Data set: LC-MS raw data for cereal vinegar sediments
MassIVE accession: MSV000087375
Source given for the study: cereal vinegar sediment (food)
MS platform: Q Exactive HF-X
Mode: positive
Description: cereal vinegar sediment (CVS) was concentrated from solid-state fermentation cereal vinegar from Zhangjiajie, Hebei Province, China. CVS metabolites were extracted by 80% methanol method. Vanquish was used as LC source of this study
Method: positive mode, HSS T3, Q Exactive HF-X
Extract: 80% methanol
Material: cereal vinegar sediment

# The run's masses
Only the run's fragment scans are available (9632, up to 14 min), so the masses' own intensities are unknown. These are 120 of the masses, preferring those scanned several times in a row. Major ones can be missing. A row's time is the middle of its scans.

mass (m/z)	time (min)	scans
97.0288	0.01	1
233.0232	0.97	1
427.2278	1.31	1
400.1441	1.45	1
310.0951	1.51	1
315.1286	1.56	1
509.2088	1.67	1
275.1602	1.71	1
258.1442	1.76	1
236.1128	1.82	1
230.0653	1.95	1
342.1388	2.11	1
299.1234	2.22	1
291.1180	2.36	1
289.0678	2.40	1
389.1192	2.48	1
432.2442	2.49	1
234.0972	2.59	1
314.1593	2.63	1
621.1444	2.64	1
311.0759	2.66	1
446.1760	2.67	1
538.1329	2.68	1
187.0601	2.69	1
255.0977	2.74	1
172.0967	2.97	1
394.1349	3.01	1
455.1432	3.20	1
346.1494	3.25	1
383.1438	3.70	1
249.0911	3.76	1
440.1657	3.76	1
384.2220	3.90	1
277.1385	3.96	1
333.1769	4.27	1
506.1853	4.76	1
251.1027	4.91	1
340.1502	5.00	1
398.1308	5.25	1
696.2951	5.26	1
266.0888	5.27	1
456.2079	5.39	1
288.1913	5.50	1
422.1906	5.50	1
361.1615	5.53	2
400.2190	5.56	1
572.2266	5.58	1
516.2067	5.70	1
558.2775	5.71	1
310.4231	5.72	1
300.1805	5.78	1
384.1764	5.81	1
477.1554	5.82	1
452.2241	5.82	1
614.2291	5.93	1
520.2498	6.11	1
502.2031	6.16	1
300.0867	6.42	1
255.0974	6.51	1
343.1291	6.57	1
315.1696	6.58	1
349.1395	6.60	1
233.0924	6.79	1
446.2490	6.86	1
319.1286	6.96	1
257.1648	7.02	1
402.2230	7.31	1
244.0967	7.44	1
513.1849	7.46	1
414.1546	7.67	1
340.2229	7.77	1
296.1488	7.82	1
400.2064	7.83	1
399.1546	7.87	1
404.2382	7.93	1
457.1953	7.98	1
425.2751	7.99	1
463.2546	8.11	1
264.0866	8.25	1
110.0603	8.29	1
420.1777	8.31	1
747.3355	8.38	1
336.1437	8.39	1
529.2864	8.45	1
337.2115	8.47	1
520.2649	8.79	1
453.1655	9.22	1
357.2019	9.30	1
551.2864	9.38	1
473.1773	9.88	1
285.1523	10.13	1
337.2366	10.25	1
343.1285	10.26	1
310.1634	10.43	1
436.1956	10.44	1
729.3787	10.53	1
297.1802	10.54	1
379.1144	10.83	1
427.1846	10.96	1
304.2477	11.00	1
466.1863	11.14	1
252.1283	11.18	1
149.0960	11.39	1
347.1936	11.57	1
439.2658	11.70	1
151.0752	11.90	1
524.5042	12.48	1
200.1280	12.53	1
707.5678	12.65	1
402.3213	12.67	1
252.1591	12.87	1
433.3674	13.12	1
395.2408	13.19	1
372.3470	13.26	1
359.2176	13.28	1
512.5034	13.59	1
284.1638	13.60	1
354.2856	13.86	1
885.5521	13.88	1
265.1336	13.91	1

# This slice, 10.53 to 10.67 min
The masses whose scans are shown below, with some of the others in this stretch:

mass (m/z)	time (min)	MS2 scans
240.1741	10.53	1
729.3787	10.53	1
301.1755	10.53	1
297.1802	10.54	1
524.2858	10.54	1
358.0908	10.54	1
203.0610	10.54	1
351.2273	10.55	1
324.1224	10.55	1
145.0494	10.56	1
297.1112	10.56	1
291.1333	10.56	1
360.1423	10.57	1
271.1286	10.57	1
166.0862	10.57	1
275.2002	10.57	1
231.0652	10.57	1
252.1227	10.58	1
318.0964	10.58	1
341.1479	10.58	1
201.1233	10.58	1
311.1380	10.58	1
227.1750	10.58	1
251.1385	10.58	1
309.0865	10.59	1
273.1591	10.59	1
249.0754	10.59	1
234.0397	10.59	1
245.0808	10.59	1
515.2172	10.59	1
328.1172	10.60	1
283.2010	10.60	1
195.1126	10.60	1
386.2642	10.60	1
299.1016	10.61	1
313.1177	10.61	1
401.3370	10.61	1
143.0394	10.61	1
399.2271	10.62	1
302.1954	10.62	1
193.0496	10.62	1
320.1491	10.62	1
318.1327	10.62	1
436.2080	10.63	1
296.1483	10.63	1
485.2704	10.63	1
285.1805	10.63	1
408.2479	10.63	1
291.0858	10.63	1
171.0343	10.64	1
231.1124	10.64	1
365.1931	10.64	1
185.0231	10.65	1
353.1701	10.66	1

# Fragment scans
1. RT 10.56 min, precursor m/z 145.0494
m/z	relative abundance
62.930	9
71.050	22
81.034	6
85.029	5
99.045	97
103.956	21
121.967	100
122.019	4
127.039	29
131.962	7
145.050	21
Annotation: The ion is C6H9O4+. Confidence 0.99.
Peaks:
m/z 71.050 C4H7O+ (loss of C2H2O3)
m/z 81.034 C5H5O+ (loss of CH2O2 + H2O)
m/z 85.029 C4H5O2+ (loss of C2H4O2)
m/z 99.045 C5H7O2+ (loss of CH2O2)
m/z 127.039 C6H7O3+ (loss of H2O)
m/z 145.050 C6H9O4+ precursor

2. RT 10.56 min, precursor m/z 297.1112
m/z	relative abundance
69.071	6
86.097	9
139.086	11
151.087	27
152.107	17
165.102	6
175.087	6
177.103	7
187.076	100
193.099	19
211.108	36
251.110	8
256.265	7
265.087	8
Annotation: Ion formula probably C18H17O4+.

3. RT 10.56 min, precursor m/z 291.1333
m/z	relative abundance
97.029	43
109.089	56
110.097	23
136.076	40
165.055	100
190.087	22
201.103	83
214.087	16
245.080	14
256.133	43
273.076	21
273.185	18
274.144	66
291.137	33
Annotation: Ion formula probably C15H19N2O4+. Confidence 0.56.
Peaks:
m/z 97.029 C5H5O2+
m/z 110.097 C7H12N+
m/z 136.076 C8H10NO+
m/z 165.055 C9H9O3+
m/z 190.087 C11H12NO2+
m/z 201.103 C12H13N2O+ (loss of C3H6O3)
m/z 214.087 C13H12NO2+ (loss of C2H7NO2)
m/z 291.137 C15H19N2O4+ precursor

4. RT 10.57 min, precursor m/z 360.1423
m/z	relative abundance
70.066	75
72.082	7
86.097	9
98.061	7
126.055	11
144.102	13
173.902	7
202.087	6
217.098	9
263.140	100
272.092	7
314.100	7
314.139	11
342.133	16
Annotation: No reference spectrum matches. No formula scored well. Losses from the precursor: H2O to 342.133, CH2O2 to 314.139. Low-mass fragments fit 126.055 C6H8NO2+, 98.061 C5H8NO+, 86.097 C5H12N+, 72.082 C4H10N+.

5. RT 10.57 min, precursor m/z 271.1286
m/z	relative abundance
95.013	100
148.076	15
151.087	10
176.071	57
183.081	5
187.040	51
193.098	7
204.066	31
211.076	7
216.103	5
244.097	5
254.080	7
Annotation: Ion formula probably C12H19N2O5+. Confidence 0.51.
Peaks:
m/z 95.013 C5H3O2+
m/z 148.076 C9H10NO+
m/z 151.087 C8H11N2O+
m/z 176.071 C10H10NO2+
m/z 193.098 C10H13N2O2+ (loss of C2H6O3)
m/z 204.066 C11H10NO3+

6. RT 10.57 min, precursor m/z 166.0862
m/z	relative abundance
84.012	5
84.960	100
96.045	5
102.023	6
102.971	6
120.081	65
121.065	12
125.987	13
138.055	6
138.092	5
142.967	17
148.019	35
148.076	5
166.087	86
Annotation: C9H12NO2+; most likely C9H11NO2 as [M+H]+. No structure assigned.

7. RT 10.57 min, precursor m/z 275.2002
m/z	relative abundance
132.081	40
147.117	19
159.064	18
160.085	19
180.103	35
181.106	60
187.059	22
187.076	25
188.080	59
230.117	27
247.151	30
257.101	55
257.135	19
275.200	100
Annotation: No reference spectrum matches. No formula scored well. Low-mass fragments fit 147.117 C11H15+.

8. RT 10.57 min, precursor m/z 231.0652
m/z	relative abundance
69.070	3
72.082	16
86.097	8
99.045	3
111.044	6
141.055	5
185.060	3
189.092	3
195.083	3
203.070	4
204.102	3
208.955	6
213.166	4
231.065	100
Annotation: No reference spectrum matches. No formula scored well. Losses from the precursor: CO to 203.070, CH2O2 to 185.060. Low-mass fragments fit 111.044 C6H7O2+, 99.045 C5H7O2+, 86.097 C5H12N+, 72.082 C4H10N+, 69.070 C5H9+.

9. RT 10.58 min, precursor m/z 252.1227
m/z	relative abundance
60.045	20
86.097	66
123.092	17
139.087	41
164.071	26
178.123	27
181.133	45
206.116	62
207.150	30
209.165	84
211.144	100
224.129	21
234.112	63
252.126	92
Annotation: Ion formula probably C13H18NO4+. This ion alone may not settle the call.

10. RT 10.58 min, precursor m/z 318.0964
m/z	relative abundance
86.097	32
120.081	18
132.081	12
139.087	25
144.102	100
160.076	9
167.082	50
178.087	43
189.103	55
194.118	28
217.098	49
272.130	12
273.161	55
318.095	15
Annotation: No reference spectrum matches. No formula scored well. Low-mass fragments fit 167.082 C8H11N2O2+, 160.076 C10H10NO+, 144.102 C7H14NO2+, 139.087 C7H11N2O+, 132.081 C9H10N+, 120.081 C8H10N+, 86.097 C5H12N+.

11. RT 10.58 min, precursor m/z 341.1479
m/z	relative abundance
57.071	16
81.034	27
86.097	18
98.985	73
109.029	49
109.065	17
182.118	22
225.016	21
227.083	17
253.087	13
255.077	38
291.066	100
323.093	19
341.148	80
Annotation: Ion formula probably C17H22N2NaO4+. This ion alone may not settle the call. Confidence 0.59.
Peaks:
m/z 57.071 C4H9+
m/z 81.034 C5H5O+
m/z 86.097 C5H12N+
m/z 109.029 C6H5O2+
m/z 109.065 C7H9O+
m/z 182.118 C10H16NO2+
m/z 225.016 C11H6NaO4+
m/z 227.083 C13H11N2O2+
m/z 253.087 C16H13O3+
m/z 341.148 C17H22N2NaO4+ precursor

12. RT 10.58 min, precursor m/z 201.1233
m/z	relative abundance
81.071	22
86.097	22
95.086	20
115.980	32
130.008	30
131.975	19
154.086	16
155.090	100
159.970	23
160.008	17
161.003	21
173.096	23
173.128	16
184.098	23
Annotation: Ion formula probably C9H17N2O3+. The call may need more than this one scan.

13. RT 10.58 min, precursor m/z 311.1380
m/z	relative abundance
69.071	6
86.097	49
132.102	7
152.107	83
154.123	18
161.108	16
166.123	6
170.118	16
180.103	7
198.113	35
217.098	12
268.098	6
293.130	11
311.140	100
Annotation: Ion formula probably C18H19N2O3+. Confidence 0.72.
Peaks:
m/z 69.071 C5H9+
m/z 86.097 C5H12N+
m/z 152.107 C9H14NO+
m/z 161.108 C10H13N2+
m/z 180.103 C10H14NO2+
m/z 217.098 C12H13N2O2+ (loss of C6H6O)
m/z 268.098 C16H14NO3+ (loss of C2H5N)
m/z 293.130 C18H17N2O2+ (loss of H2O)
m/z 311.140 C18H19N2O3+ precursor

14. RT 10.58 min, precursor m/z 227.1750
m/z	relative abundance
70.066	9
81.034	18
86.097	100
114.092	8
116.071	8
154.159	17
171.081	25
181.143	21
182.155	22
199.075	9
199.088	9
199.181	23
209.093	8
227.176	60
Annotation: C12H23N2O2+; most likely C12H22N2O2 as [M+H]+. No structure assigned. Confidence 0.93. Likely class: Carboxylic acids and derivatives.
Peaks:
m/z 70.066 C4H8N+
m/z 81.034 C5H5O+
m/z 86.097 C5H12N+
m/z 114.092 C6H12NO+
m/z 116.071 C5H10NO2+
m/z 154.159 C10H20N+ (loss of C2H3NO2)
m/z 182.155 C11H20NO+ (loss of CH3NO)
m/z 199.181 C11H23N2O+ (loss of CO)
m/z 227.176 C12H23N2O2+ precursor

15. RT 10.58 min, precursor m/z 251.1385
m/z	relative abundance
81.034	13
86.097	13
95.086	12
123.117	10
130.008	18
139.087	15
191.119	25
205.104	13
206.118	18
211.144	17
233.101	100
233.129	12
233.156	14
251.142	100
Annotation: Ion formula probably C13H19N2O3+.

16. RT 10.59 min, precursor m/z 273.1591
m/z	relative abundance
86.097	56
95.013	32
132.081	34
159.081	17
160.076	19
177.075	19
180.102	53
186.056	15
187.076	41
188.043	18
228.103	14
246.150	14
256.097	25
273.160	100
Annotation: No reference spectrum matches. Ranked ion formulas (unconfirmed): C16H21N2O2+ 0.79. The first would be C16H20N2O2 as [M+H]+. If C16H21N2O2+: fragment formulas: 246.150 C15H20NO2+, 228.103 C14H14NO2+, 187.076 C12H11O2+, 186.056 C11H8NO2+, 180.102 C10H14NO2+, 160.076 C10H10NO+, 159.081 C11H11O+, 132.081 C9H10N+, 95.013 C5H3O2+, 86.097 C5H12N+. Losses from the precursor: HCN to 246.150, C2H7N to 228.103.

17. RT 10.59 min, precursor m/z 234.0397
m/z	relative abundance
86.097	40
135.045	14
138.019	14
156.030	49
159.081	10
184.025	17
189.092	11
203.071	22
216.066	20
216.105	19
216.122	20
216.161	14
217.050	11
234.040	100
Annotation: C11H8NO5+; most likely C11H7NO5 as [M+H]+. No structure assigned.

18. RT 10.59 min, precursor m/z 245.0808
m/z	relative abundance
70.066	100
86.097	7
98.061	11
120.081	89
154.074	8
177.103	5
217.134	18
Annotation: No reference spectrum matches. No formula scored well. Low-mass fragments fit 98.061 C5H8NO+, 86.097 C5H12N+, 70.066 C4H8N+.

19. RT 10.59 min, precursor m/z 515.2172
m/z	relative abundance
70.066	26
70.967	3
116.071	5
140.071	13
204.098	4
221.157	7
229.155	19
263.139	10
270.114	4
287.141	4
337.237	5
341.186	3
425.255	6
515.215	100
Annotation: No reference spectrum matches. No formula scored well. Low-mass fragments fit 140.071 C7H10NO2+, 116.071 C5H10NO2+, 70.066 C4H8N+.

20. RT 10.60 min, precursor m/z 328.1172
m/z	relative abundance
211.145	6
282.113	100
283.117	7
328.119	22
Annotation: Ion formula probably C18H18NO5+. Confidence 0.54.
Peaks:
m/z 282.113 C17H16NO3+ (loss of CH2O2)
m/z 328.119 C18H18NO5+ precursor

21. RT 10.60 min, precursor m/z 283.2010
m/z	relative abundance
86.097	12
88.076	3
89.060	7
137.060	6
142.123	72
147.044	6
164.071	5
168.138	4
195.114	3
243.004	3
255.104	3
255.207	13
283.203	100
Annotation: C15H27N2O3+; most likely C15H26N2O3 as [M+H]+. No structure assigned. Confidence 0.86. Likely class: Carboxylic acids and derivatives.
Peaks:
m/z 86.097 C5H12N+
m/z 88.076 C4H10NO+
m/z 137.060 C8H9O2+
m/z 142.123 C8H16NO+
m/z 147.044 C9H7O2+
m/z 168.138 C10H18NO+
m/z 195.114 C10H15N2O2+ (loss of C5H12O)
m/z 255.207 C14H27N2O2+ (loss of CO)
m/z 283.203 C15H27N2O3+ precursor
Candidates for C15H26N2O3 [M+H]+, with the chance of each:
20% CCC(C)C1NC(=O)C(C(C)C)N(C2CCOC2)C1=O
5% CC(C)CC1NC(=O)C(C(C)C)N(C2CCOC2)C1=O
3% CC(C)C1C(=O)NC(C(C)(C)C)C(=O)N1C1CCOC1
72% something else

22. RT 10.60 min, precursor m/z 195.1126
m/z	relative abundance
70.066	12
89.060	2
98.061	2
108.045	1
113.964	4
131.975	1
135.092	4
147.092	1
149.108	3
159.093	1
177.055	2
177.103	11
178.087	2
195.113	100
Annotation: The ion is C10H15N2O2+. Possibly formed in the source. Confidence 0.99.
Peaks:
m/z 70.066 C4H8N+
m/z 98.061 C5H8NO+ (loss of C5H7NO)
m/z 108.045 C6H6NO+ (loss of C4H9NO)
m/z 135.092 C8H11N2+ (loss of C2H4O2)
m/z 147.092 C9H11N2+ (loss of CH4O2)
m/z 149.108 C9H13N2+ (loss of CH2O2)
m/z 159.093 C10H11N2+ (loss of 2 H2O)
m/z 177.103 C10H13N2O+ (loss of H2O)
m/z 178.087 C10H12NO2+ (loss of NH3)
m/z 195.113 C10H15N2O2+ precursor

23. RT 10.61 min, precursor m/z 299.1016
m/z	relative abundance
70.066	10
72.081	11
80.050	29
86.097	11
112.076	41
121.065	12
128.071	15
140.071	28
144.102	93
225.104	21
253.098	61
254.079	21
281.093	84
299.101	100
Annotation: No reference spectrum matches. Ranked ion formulas (unconfirmed): C16H15N2O4+ 0.69. The first would be C16H14N2O4 as [M+H]+. If C16H15N2O4+: fragments: 281.093 C16H13N2O3+, 253.098 C15H13N2O2+, 140.071 C7H10NO2+, 128.071 C6H10NO2+, 121.065 C8H9O+, 112.076 C6H10NO+, 80.050 C5H6N+, 70.066 C4H8N+. Losses from the precursor: H2O to 281.093, CH2O2 to 253.098.

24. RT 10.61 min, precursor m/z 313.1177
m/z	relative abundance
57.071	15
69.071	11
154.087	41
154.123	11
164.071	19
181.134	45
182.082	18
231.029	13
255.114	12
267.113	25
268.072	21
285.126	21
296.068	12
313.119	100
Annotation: The ion is C17H17N2O4+. This ion alone may not settle the call. Confidence 0.91.
Peaks:
m/z 57.071 C4H9+
m/z 69.071 C5H9+
m/z 154.087 C8H12NO2+
m/z 164.071 C9H10NO2+
m/z 182.082 C9H12NO3+
m/z 255.114 C15H15N2O2+ (loss of C2H2O2)
m/z 267.113 C16H15N2O2+ (loss of CH2O2)
m/z 285.126 C16H17N2O3+ (loss of CO)
m/z 313.119 C17H17N2O4+ precursor

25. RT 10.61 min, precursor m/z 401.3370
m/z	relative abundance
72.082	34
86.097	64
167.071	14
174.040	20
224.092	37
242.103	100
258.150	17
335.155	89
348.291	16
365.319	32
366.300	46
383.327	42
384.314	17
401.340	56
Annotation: C22H45N2O4+; most likely C22H44N2O4 as [M+H]+. No structure assigned.

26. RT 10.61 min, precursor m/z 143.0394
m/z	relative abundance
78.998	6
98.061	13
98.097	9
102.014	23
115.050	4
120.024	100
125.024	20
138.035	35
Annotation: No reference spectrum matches. No formula scored well. Low-mass fragments fit 98.061 C5H8NO+.

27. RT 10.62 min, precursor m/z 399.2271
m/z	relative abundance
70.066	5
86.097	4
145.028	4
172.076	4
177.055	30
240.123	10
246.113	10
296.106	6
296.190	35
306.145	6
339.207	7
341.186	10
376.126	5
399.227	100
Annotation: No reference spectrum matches. Ranked ion formulas (unconfirmed): C23H31N2O4+ 0.36. Losses from the precursor: C2H4O2 to 339.207. Low-mass fragments fit 86.097 C5H12N+, 70.066 C4H8N+.

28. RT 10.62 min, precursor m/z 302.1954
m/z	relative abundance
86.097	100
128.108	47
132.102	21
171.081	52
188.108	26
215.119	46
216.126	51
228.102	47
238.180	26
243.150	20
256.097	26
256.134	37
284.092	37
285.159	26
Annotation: Ion formula probably C15H28NO5+. A better scan would help confirm this.

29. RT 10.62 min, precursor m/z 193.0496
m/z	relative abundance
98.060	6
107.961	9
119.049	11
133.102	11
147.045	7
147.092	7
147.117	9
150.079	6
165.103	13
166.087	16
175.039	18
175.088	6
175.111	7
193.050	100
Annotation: The ion is C10H9O4+.

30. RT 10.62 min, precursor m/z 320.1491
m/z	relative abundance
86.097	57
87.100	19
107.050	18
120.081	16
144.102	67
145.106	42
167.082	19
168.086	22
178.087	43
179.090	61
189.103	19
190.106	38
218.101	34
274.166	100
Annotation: The ion is C17H22NO5+. A better scan would help confirm this.

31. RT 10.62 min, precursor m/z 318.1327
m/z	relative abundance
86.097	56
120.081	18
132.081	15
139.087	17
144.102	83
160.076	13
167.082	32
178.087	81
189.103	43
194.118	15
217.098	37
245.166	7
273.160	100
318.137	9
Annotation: Reads as calcium adduct ion (CaC11H24N3O5+). Confidence 0.54.

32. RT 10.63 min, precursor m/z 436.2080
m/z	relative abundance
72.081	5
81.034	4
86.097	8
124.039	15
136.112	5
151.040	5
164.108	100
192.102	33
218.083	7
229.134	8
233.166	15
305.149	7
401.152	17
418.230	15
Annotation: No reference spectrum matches. Ranked ion formulas (unconfirmed): C21H30N3O7+ 0.15. Low-mass fragments fit 164.108 C10H14NO+, 136.112 C9H14N+, 124.039 C6H6NO2+, 86.097 C5H12N+.

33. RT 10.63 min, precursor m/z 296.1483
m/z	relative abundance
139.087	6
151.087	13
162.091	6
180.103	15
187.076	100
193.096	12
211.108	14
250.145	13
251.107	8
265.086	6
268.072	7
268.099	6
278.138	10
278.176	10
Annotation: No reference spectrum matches. Ranked ion formulas (unconfirmed): C15H22NO5+ 0.70. The first would be C15H21NO5 as [M+H]+. If C15H22NO5+: assigned product ions: 250.145 C14H20NO3+, 187.076 C12H11O2+, 180.103 C10H14NO2+. Losses from the precursor: CH2O2 to 250.145.

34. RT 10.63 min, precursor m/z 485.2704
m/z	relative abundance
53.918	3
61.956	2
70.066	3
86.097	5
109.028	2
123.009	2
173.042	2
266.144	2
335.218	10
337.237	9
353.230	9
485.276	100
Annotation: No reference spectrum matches. No formula scored well. Losses from the precursor: C5H8O4 to 353.230. Low-mass fragments fit 109.028 C6H5O2+, 86.097 C5H12N+, 70.066 C4H8N+.

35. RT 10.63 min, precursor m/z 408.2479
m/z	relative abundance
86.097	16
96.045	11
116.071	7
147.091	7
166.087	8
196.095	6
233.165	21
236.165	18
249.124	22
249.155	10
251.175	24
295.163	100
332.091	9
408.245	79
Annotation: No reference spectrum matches. No formula scored well. Low-mass fragments fit 166.087 C9H12NO2+, 116.071 C5H10NO2+, 96.045 C5H6NO+, 86.097 C5H12N+.

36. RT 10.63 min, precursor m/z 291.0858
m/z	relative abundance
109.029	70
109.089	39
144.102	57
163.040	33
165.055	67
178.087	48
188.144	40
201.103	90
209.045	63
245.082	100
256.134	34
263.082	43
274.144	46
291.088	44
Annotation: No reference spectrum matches. No formula scored well. Losses from the precursor: CH2O2 to 245.082. Low-mass fragments fit 144.102 C7H14NO2+, 109.029 C6H5O2+.

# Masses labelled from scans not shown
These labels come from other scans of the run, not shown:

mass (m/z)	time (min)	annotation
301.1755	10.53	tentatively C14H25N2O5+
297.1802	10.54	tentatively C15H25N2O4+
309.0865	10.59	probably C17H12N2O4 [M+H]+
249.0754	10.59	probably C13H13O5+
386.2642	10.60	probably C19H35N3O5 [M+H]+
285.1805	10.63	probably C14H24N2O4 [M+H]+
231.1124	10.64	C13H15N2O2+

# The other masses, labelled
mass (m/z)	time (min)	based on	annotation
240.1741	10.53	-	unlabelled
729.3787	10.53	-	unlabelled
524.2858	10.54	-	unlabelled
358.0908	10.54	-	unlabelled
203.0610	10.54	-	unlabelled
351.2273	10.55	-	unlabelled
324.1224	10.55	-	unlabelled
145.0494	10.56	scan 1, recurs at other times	C6H9O4+ (perhaps background, or a peak's tail)
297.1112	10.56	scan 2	tentatively C18H17O4+
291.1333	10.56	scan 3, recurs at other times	tentatively C15H19N2O4+ (perhaps background, or a peak's tail)
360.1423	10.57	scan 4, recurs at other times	unlabelled (perhaps background, or a peak's tail)
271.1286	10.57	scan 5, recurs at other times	tentatively C12H19N2O5+ (perhaps background, or a peak's tail)
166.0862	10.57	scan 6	probably C9H11NO2 [M+H]+
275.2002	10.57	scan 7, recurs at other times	unlabelled (perhaps background, or a peak's tail)
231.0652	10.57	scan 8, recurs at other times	unlabelled (perhaps background, or a peak's tail)
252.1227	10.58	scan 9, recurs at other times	tentatively C13H18NO4+ (perhaps background, or a peak's tail)
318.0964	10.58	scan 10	unlabelled
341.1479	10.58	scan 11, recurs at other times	tentatively C17H22N2NaO4+ (perhaps background, or a peak's tail)
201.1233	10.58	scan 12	tentatively C9H17N2O3+
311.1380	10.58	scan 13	tentatively C18H19N2O3+
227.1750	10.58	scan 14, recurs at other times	probably C12H22N2O2 [M+H]+ (perhaps background, or a peak's tail)
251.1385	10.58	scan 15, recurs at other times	tentatively C13H19N2O3+ (perhaps background, or a peak's tail)
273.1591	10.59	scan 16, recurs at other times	unlabelled (perhaps background, or a peak's tail)
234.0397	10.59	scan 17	probably C11H7NO5 [M+H]+
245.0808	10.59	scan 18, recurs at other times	unlabelled (perhaps background, or a peak's tail)
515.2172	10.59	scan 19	unlabelled
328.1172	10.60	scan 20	tentatively C18H18NO5+
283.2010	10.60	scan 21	probably C15H26N2O3 [M+H]+
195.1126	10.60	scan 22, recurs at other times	C10H15N2O2+ (perhaps background, or a peak's tail)
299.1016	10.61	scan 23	unlabelled
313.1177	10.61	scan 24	probably C17H17N2O4+
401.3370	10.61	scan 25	probably C22H44N2O4 [M+H]+
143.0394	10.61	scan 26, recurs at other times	unlabelled (perhaps background, or a peak's tail)
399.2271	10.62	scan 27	unlabelled
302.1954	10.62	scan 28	tentatively C15H28NO5+
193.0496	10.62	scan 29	probably C10H9O4+
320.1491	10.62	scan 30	probably C17H22NO5+
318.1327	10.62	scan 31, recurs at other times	probably a calcium adduct ion (perhaps background, or a peak's tail)
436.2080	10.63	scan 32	unlabelled
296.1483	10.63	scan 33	unlabelled
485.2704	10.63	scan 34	unlabelled
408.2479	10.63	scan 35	unlabelled
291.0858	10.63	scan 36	unlabelled
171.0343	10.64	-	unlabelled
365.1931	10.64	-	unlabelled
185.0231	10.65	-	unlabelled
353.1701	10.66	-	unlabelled